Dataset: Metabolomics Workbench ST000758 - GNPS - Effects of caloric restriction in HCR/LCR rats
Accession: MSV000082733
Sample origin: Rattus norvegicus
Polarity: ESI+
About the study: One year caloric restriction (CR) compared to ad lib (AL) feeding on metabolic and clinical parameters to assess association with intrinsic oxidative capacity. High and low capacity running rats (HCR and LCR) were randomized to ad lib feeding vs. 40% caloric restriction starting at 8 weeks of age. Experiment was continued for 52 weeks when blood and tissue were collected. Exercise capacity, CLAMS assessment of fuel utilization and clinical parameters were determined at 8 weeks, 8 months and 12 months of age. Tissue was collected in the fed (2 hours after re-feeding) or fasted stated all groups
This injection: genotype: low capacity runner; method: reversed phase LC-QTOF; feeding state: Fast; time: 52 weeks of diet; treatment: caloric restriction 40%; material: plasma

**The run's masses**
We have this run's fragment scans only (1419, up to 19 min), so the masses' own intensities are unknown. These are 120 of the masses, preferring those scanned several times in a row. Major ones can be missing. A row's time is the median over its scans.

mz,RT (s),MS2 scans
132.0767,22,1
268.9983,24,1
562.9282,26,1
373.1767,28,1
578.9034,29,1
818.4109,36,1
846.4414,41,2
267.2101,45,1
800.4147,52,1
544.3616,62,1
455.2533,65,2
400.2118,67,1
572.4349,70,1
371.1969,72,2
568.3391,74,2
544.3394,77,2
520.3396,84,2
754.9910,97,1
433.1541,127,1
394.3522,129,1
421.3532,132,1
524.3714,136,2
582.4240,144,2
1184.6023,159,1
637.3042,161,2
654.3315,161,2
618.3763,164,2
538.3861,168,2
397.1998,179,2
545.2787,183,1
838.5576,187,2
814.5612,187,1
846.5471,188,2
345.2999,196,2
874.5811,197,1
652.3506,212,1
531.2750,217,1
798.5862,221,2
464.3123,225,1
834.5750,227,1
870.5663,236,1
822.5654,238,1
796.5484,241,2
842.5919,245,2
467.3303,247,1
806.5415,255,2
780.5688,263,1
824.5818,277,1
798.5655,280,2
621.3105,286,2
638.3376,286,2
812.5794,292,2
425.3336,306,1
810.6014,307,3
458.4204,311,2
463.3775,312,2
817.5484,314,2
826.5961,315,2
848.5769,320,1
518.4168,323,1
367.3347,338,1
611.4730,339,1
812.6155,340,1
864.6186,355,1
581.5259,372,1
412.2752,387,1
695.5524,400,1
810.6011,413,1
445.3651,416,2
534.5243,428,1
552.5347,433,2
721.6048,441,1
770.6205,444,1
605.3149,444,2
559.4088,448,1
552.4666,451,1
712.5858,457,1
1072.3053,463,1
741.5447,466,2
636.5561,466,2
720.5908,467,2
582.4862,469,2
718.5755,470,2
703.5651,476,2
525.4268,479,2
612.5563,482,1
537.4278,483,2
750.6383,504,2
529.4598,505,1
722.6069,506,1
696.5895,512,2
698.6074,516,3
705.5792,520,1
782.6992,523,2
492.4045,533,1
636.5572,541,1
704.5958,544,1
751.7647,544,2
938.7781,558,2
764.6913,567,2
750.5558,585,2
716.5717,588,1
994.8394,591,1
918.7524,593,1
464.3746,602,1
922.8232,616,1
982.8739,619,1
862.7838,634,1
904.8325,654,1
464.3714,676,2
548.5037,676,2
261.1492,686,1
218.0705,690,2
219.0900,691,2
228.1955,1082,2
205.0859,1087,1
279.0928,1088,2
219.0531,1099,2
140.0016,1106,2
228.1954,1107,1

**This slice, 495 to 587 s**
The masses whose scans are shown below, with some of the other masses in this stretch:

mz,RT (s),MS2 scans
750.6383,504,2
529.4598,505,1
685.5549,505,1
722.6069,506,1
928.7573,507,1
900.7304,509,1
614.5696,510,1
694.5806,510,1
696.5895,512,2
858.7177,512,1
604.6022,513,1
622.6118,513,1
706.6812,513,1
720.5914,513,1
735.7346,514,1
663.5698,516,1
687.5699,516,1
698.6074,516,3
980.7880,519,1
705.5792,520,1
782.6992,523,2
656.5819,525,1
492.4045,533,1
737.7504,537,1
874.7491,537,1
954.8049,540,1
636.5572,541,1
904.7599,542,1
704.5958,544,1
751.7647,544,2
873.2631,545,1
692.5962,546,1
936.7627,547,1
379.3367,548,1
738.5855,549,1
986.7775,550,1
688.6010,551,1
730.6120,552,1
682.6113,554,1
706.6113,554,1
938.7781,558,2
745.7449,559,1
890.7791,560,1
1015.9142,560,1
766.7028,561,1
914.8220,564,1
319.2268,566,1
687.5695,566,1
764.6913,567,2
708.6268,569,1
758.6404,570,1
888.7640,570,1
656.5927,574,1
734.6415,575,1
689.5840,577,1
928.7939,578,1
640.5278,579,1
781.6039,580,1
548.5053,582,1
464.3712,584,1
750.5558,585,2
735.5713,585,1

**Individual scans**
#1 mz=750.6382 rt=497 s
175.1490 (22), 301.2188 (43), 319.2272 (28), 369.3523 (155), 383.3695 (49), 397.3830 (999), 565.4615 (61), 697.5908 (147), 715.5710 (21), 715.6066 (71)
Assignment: Formula candidates: C49H84NO4+, score 0.55. Top candidate: [M+NH4]+ of C49H80O4. Under C49H84NO4+: fragments: 715.6066 C49H79O3+, 697.5908 C49H77O2+, 565.4615 C38H61O3+, 397.3830 C29H49+, 383.3695 C28H47+, 369.3523 C27H45+. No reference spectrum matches.

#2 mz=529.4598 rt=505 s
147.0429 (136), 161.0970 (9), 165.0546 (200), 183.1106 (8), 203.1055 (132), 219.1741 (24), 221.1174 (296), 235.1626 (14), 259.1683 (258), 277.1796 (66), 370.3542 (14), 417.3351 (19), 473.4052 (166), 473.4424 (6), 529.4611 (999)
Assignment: Tentatively CCCCCCCCCCCCCCCCCCOC(=O)C=Cc1cc(C(C)(C)C)c(O)c(C(C)(C)C)c1 or a related isomer (C35H60O3, [M+H]+).
Peak formulas, by exact mass: 529.4611 C35H61O3+ precursor | 417.3351 C27H45O3+ | 277.1796 C17H25O3+ | 259.1683 C17H23O2+ | 221.1174 C13H17O3+ | 219.1741 C15H23O+ | 165.0546 C9H9O3+

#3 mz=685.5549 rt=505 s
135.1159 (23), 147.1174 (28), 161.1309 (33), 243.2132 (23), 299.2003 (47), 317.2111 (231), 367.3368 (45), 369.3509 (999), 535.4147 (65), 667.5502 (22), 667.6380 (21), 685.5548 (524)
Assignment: Ion formula probably C47H73O3+.
Structure candidates, most likely first: CCCCCC(O)C=CC1C(=O)C=CC1CC=CCCCC(=O)OC1CCC2(C)C(=CCC3C2CCC2(C)C(C(C)CCCC(C)C)CCC32)C1 as [M+H-H2O]+, p=12% | CCCCCC=CC=C1C(=O)C=CC1CC=CCCCC(=O)OC1CCC2(C)C(=CCC3C2CCC2(C)C(C(C)CCCC(C)C)CCC32)C1 as [M+H]+ (in silico), p=5% | CCCCCC(O)C=CC1C(O)CC(=O)C1CC=CCCCC(=O)OC1CCC2(C)C(=CCC3C2CCC2(C)C(C(C)CCCC(C)C)CCC32)C1 as [M+H-2H2O]+, p=5% | other, p=78%
Peak formulas, by exact mass: 685.5548 C47H73O3+ precursor | 535.4147 C36H55O3+ | 369.3509 C27H45+ | 367.3368 C27H43+ | 317.2111 C20H29O3+ | 299.2003 C20H27O2+

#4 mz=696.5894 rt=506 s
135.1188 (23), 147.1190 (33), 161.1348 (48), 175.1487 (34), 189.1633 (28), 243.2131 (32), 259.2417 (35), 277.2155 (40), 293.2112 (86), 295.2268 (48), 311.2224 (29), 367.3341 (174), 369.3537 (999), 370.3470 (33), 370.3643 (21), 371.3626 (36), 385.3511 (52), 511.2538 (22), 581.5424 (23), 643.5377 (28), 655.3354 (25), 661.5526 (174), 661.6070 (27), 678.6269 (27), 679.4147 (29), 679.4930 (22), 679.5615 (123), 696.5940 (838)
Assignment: Probably CE 18:3;O2, C45H74O4, as [M+NH4]+. A better scan would help confirm this.
Peak formulas, by exact mass: 696.5940 C45H78NO4+ precursor | 661.5526 C45H73O3+ (loss of H2O + NH3) | 369.3537 C27H45+ | 367.3341 C27H43+ | 295.2268 C18H31O3+ | 293.2112 C18H29O3+ | 277.2155 C18H29O2+

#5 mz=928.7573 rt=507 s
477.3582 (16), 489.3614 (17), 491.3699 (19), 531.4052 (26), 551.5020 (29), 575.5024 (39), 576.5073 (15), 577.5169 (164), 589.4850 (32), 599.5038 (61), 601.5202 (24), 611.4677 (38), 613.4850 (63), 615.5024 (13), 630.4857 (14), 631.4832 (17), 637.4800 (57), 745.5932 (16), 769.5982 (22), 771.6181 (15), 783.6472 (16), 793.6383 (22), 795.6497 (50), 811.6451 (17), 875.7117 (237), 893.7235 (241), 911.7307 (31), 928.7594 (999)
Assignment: Ion formula probably C57H102NO8+.
Peak formulas, by exact mass: 928.7594 C57H102NO8+ precursor | 911.7307 C57H99O8+ (loss of NH3) | 893.7235 C57H97O7+ (loss of H2O + NH3) | 875.7117 C57H95O6+ (loss of 2 H2O + NH3) | 811.6451 C51H87O7+ | 795.6497 C51H87O6+ | 783.6472 C50H87O6+ | 771.6181 C48H83O7+ | 769.5982 C48H81O7+ | 615.5024 C39H67O5+ | 613.4850 C39H65O5+ | 611.4677 C39H63O5+ | 601.5202 C39H69O4+ | 599.5038 C39H67O4+ | 589.4850 C37H65O5+ | 577.5169 C37H69O4+ | 575.5024 C37H67O4+ | 551.5020 C35H67O4+ | 531.4052 C33H55O5+ | 491.3699 C37H47+ | 477.3582 C29H49O5+

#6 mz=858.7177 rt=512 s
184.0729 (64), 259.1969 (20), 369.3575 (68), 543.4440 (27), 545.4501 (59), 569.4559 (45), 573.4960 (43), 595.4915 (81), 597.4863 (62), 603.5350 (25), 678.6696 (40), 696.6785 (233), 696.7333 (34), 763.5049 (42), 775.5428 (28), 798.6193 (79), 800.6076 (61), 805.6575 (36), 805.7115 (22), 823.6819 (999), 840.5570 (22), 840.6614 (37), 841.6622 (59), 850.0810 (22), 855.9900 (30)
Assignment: Ion formula probably C46H100NO12+. This ion alone may not settle the call.

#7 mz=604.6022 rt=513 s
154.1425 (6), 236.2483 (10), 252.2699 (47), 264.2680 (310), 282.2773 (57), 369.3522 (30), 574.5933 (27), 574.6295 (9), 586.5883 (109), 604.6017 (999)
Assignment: Ion formula C40H78NO2+; adduct and structure open. Likely class: Sphingolipids. A better scan would help confirm this.
Peak formulas, by exact mass: 604.6017 C40H78NO2+ precursor | 574.5933 C39H76NO+ (loss of CH2O) | 264.2680 C18H34N+ | 252.2699 C17H34N+

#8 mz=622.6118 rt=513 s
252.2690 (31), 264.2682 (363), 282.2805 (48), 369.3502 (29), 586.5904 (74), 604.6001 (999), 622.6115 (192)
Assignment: Level 3: Cer 18:1;O2/22:0 | C40H79NO3 | [M+H]+. Double-bond positions are not determined.
Peak formulas, by exact mass: 622.6115 C40H80NO3+ precursor | 604.6001 C40H78NO2+ (loss of H2O) | 586.5904 C40H76NO+ (loss of 2 H2O) | 282.2805 C18H36NO+ | 264.2682 C18H34N+

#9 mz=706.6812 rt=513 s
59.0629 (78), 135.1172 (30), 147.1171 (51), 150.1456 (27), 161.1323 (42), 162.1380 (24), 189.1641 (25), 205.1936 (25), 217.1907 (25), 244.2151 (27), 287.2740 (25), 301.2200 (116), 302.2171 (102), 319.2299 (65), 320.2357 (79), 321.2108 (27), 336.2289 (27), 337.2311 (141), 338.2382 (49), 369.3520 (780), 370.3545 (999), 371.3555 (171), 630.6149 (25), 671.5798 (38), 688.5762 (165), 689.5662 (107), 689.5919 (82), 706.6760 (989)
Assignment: Small ions: 147.1171 C11H15+. Formula candidates: C44H88N3O3+, score 0.32. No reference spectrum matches.

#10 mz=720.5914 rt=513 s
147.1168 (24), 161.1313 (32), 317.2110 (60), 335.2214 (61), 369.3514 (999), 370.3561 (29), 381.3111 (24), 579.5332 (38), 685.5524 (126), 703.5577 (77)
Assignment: [M+NH4]+ of C47H74O4; best candidate, uncertain: CCCCCC(O)C=CC1C(=O)C=CC1CC=CCCCC(=O)OC1CCC2(C)C(=CCC3C2CCC2(C)C(C(C)CCCC(C)C)CCC32)C1. Likely class: Steroids and steroid derivatives.
Structure candidates for C47H74O4 [M+NH4]+, most likely first: CCCCCC(O)C=CC1C(=O)C=CC1CC=CCCCC(=O)OC1CCC2(C)C(=CCC3C2CCC2(C)C(C(C)CCCC(C)C)CCC32)C1, p=61% | other, p=39%
Peak formulas, by exact mass: 685.5524 C47H73O3+ (loss of H2O + NH3) | 369.3514 C27H45+ | 335.2214 C20H31O4+ | 317.2110 C20H29O3+

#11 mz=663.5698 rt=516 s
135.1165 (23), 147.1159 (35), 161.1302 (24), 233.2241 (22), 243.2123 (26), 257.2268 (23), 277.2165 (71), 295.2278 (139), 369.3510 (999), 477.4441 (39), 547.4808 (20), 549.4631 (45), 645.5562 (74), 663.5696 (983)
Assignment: Ion C45H75O3+, likely [M+H]+ of C45H74O3; structure open. Likely class: Steroids and steroid derivatives.
Structure candidates for C45H74O3 [M+H]+, most likely first: CCCCCc1oc(CCCCCCC(=O)OC2CCC3(C)C(=CCC4C3CCC3(C)C(C(C)CCCC(C)C)CCC43)C2)c(C)c1C, p=14% | other, p=86%
Peak formulas, by exact mass: 663.5696 C45H75O3+ precursor | 369.3510 C27H45+ | 295.2278 C18H31O3+ | 277.2165 C18H29O2+

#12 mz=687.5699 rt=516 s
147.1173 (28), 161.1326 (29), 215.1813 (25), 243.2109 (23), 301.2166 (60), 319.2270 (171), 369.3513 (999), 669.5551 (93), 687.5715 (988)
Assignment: Ion formula probably C47H75O3+. This ion alone may not settle the call.
Peak formulas, by exact mass: 687.5715 C47H75O3+ precursor | 369.3513 C27H45+ | 319.2270 C20H31O3+ | 301.2166 C20H29O2+

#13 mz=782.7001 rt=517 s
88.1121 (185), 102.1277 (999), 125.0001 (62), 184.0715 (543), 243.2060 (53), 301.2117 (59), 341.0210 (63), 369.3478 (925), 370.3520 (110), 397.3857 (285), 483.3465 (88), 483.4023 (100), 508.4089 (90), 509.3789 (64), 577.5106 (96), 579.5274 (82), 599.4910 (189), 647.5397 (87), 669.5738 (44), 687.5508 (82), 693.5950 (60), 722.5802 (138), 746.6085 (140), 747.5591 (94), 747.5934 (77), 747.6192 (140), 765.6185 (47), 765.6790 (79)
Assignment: Small ions: 102.1277 C6H16N+, 88.1121 C5H14N+. Formula: undetermined. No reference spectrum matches.

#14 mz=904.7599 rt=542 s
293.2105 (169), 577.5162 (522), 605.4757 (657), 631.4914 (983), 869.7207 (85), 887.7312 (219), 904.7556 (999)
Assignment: Ion formula probably C55H102NO8+.
Peak formulas, by exact mass: 904.7556 C55H102NO8+ precursor | 887.7312 C55H99O8+ (loss of NH3) | 869.7207 C55H97O7+ (loss of H2O + NH3) | 631.4914 C39H67O6+ | 605.4757 C37H65O6+ | 577.5162 C37H69O4+ | 293.2105 C18H29O3+

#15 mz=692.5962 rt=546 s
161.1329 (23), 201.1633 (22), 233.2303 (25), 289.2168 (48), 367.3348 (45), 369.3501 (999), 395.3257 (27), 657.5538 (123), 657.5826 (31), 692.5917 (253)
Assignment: A weak lead: CE 19:4;O, C46H74O3, [M+NH4]+.
Peak formulas, by exact mass: 692.5917 C46H78NO3+ precursor | 369.3501 C27H45+ | 367.3348 C27H43+ | 289.2168 C19H29O2+

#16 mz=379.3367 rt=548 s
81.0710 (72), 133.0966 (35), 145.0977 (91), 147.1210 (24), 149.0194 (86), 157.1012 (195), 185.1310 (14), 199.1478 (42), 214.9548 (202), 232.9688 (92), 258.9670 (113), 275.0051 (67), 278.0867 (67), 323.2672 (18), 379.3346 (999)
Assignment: Ion formula probably C28H43+. This spectrum alone may not be enough to confirm it.

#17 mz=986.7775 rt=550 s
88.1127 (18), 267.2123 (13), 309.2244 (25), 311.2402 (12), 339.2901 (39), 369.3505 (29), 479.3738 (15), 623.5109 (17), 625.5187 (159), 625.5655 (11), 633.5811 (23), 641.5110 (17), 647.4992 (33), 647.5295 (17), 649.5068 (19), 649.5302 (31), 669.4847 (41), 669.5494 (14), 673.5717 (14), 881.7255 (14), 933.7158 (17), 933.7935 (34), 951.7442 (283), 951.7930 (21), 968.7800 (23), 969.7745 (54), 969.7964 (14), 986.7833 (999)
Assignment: Mass differences fit H2O + NH3 to 951.7442. Small ions: 88.1127 C5H14N+. Formula: undetermined. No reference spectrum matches.

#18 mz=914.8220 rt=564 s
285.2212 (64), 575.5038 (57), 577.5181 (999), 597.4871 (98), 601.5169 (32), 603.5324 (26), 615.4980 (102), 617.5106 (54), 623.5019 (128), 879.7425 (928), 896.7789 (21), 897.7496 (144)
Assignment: Ion formula probably C58H108NO6+.

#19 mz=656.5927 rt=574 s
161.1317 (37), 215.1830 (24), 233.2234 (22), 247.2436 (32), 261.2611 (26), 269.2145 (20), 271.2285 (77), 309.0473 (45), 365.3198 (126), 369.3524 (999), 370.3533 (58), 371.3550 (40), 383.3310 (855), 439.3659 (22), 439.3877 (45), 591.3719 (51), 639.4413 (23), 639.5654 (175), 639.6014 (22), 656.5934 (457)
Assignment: Mass differences fit NH3 to 639.5654. Formula candidates: C42H78N3S+, score 0.08. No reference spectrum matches.

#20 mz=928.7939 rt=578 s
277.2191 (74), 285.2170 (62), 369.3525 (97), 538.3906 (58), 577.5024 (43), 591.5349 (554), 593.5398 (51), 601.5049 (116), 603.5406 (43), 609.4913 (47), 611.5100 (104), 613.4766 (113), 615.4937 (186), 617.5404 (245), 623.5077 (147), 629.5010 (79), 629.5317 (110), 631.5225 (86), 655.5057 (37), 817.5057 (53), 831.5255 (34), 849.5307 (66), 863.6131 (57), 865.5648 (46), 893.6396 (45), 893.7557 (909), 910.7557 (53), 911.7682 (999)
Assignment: Mass differences fit NH3 to 911.7682, H2O + NH3 to 893.7557. Formula: undetermined. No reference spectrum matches.

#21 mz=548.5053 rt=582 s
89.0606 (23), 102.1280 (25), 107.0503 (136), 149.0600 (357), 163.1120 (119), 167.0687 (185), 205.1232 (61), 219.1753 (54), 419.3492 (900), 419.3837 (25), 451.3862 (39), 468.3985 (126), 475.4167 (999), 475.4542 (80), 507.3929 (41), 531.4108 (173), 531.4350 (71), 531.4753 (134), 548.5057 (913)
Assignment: [M+NH4]+ of C35H62O3; probably Irganox 1076, CCCCCCCCCCCCCCCCCCOC(=O)CCc1cc(C(C)(C)C)c(O)c(C(C)(C)C)c1 or a near isomer. Likely class: Fatty Acyls.
Structure candidates for C35H62O3 [M+NH4]+, most likely first: Irganox 1076, CCCCCCCCCCCCCCCCCCOC(=O)CCc1cc(C(C)(C)C)c(O)c(C(C)(C)C)c1, p=38% | octadecyl 3-(2,3-ditert-butyl-4-hydroxyphenyl)propanoate, CCCCCCCCCCCCCCCCCCOC(=O)CCc1ccc(O)c(C(C)(C)C)c1C(C)(C)C, p=3% | other, p=59%
Peak formulas, by exact mass: 548.5057 C35H66NO3+ precursor | 531.4753 C35H63O3+ (loss of NH3) | 475.4542 C32H59O2+ (loss of C3H7NO) | 475.4167 C31H55O3+ (loss of C4H11N) | 219.1753 C15H23O+ | 205.1232 C13H17O2+ | 163.1120 C11H15O+ | 149.0600 C9H9O2+ | 107.0503 C7H7O+

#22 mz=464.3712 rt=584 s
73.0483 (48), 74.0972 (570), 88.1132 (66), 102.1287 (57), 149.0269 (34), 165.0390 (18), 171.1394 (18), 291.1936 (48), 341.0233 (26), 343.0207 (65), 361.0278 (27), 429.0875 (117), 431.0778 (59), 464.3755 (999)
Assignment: Ion formula probably C28H50NO4+. Likely class: Steroids and steroid derivatives.
Peak formulas, by exact mass: 464.3755 C28H50NO4+ precursor | 102.1287 C6H16N+ | 88.1132 C5H14N+ | 74.0972 C4H12N+

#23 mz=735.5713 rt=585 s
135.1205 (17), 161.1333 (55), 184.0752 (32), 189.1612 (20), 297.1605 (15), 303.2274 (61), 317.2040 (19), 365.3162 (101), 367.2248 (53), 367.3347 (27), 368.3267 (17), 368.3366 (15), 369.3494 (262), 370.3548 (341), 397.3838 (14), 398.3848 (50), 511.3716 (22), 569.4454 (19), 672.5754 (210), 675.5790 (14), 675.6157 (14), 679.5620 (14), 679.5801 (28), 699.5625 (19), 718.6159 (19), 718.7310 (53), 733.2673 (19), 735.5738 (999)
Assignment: Ion formula probably C49H76NaO3+. This ion alone may not settle the call.

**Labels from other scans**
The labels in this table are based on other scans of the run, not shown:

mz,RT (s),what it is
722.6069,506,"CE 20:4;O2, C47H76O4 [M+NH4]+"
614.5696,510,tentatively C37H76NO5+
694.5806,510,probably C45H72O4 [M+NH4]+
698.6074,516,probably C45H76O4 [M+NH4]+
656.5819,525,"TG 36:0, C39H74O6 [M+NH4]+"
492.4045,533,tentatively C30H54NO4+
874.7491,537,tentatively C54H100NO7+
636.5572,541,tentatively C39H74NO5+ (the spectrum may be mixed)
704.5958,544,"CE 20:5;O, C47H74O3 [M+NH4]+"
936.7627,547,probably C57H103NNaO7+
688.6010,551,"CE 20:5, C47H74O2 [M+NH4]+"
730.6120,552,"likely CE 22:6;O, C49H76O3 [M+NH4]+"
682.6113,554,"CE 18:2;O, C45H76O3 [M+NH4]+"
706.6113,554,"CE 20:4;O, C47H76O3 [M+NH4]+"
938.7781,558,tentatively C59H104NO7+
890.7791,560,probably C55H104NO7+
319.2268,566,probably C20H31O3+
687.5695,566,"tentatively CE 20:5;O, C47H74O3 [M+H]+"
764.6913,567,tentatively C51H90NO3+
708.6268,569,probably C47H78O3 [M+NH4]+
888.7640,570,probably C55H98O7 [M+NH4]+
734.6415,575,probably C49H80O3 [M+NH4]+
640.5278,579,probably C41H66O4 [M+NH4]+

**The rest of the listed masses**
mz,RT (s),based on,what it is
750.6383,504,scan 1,not assigned
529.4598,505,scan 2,"tentatively CCCCCCCCCCCCCCCCCCOC(=O)C=Cc1cc(C(C)(C)C)c(O)c(C(C)(C)C)c1 or an isomer, C35H60O3 [M+H]+, usually a lab contaminant"
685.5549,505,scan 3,tentatively C47H73O3+
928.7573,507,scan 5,tentatively C57H102NO8+
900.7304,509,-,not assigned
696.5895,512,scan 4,"likely CE 18:3;O2, C45H74O4 [M+NH4]+"
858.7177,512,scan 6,tentatively C46H100NO12+
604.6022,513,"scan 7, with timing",probably [M+H-H2O]+ of the molecule that gives 622.6118 (Cer 18:1;O2/22:0)
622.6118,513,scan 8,"Cer 18:1;O2/22:0, C40H79NO3 [M+H]+"
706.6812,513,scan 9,not assigned
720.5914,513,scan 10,"tentatively CCCCCC(O)C=CC1C(=O)C=CC1CC=CCCCC(=O)OC1CCC2(C)C(=CCC3C2CCC2(C)C(C(C)CCCC(C)C)CCC32)C1, C47H74O4 [M+NH4]+"
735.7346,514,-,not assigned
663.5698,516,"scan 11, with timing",probably [M+H-H2O]+ of the molecule that gives 698.6074 (C45H76O4)
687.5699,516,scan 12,tentatively C47H75O3+
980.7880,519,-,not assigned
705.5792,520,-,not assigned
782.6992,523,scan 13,not assigned
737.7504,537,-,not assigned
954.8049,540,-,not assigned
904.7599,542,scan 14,tentatively C55H102NO8+
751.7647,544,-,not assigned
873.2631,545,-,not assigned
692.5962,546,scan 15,"tentatively CE 19:4;O, C46H74O3 [M+NH4]+"
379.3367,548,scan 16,tentatively C28H43+
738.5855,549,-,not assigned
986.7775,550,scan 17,not assigned
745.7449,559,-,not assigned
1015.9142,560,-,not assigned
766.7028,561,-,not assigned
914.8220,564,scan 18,tentatively C58H108NO6+
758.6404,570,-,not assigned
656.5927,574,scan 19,not assigned
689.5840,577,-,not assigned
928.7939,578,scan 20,not assigned
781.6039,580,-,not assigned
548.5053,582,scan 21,"likely Irganox 1076 or an isomer, C35H62O3 [M+NH4]+, usually a lab contaminant"
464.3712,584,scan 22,tentatively C28H50NO4+
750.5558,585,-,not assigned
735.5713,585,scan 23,tentatively C49H76NaO3+

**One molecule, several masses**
- At 513 s, 2 masses probably come from one molecule, Cer 18:1;O2/22:0 (C40H79NO3): 622.6118 [M+H]+ and 604.6022 [M+H-H2O]+.
- At 516 s, 2 masses probably come from one molecule, C45H76O4: 698.6074 [M+NH4]+ and 663.5698 [M+H-H2O]+.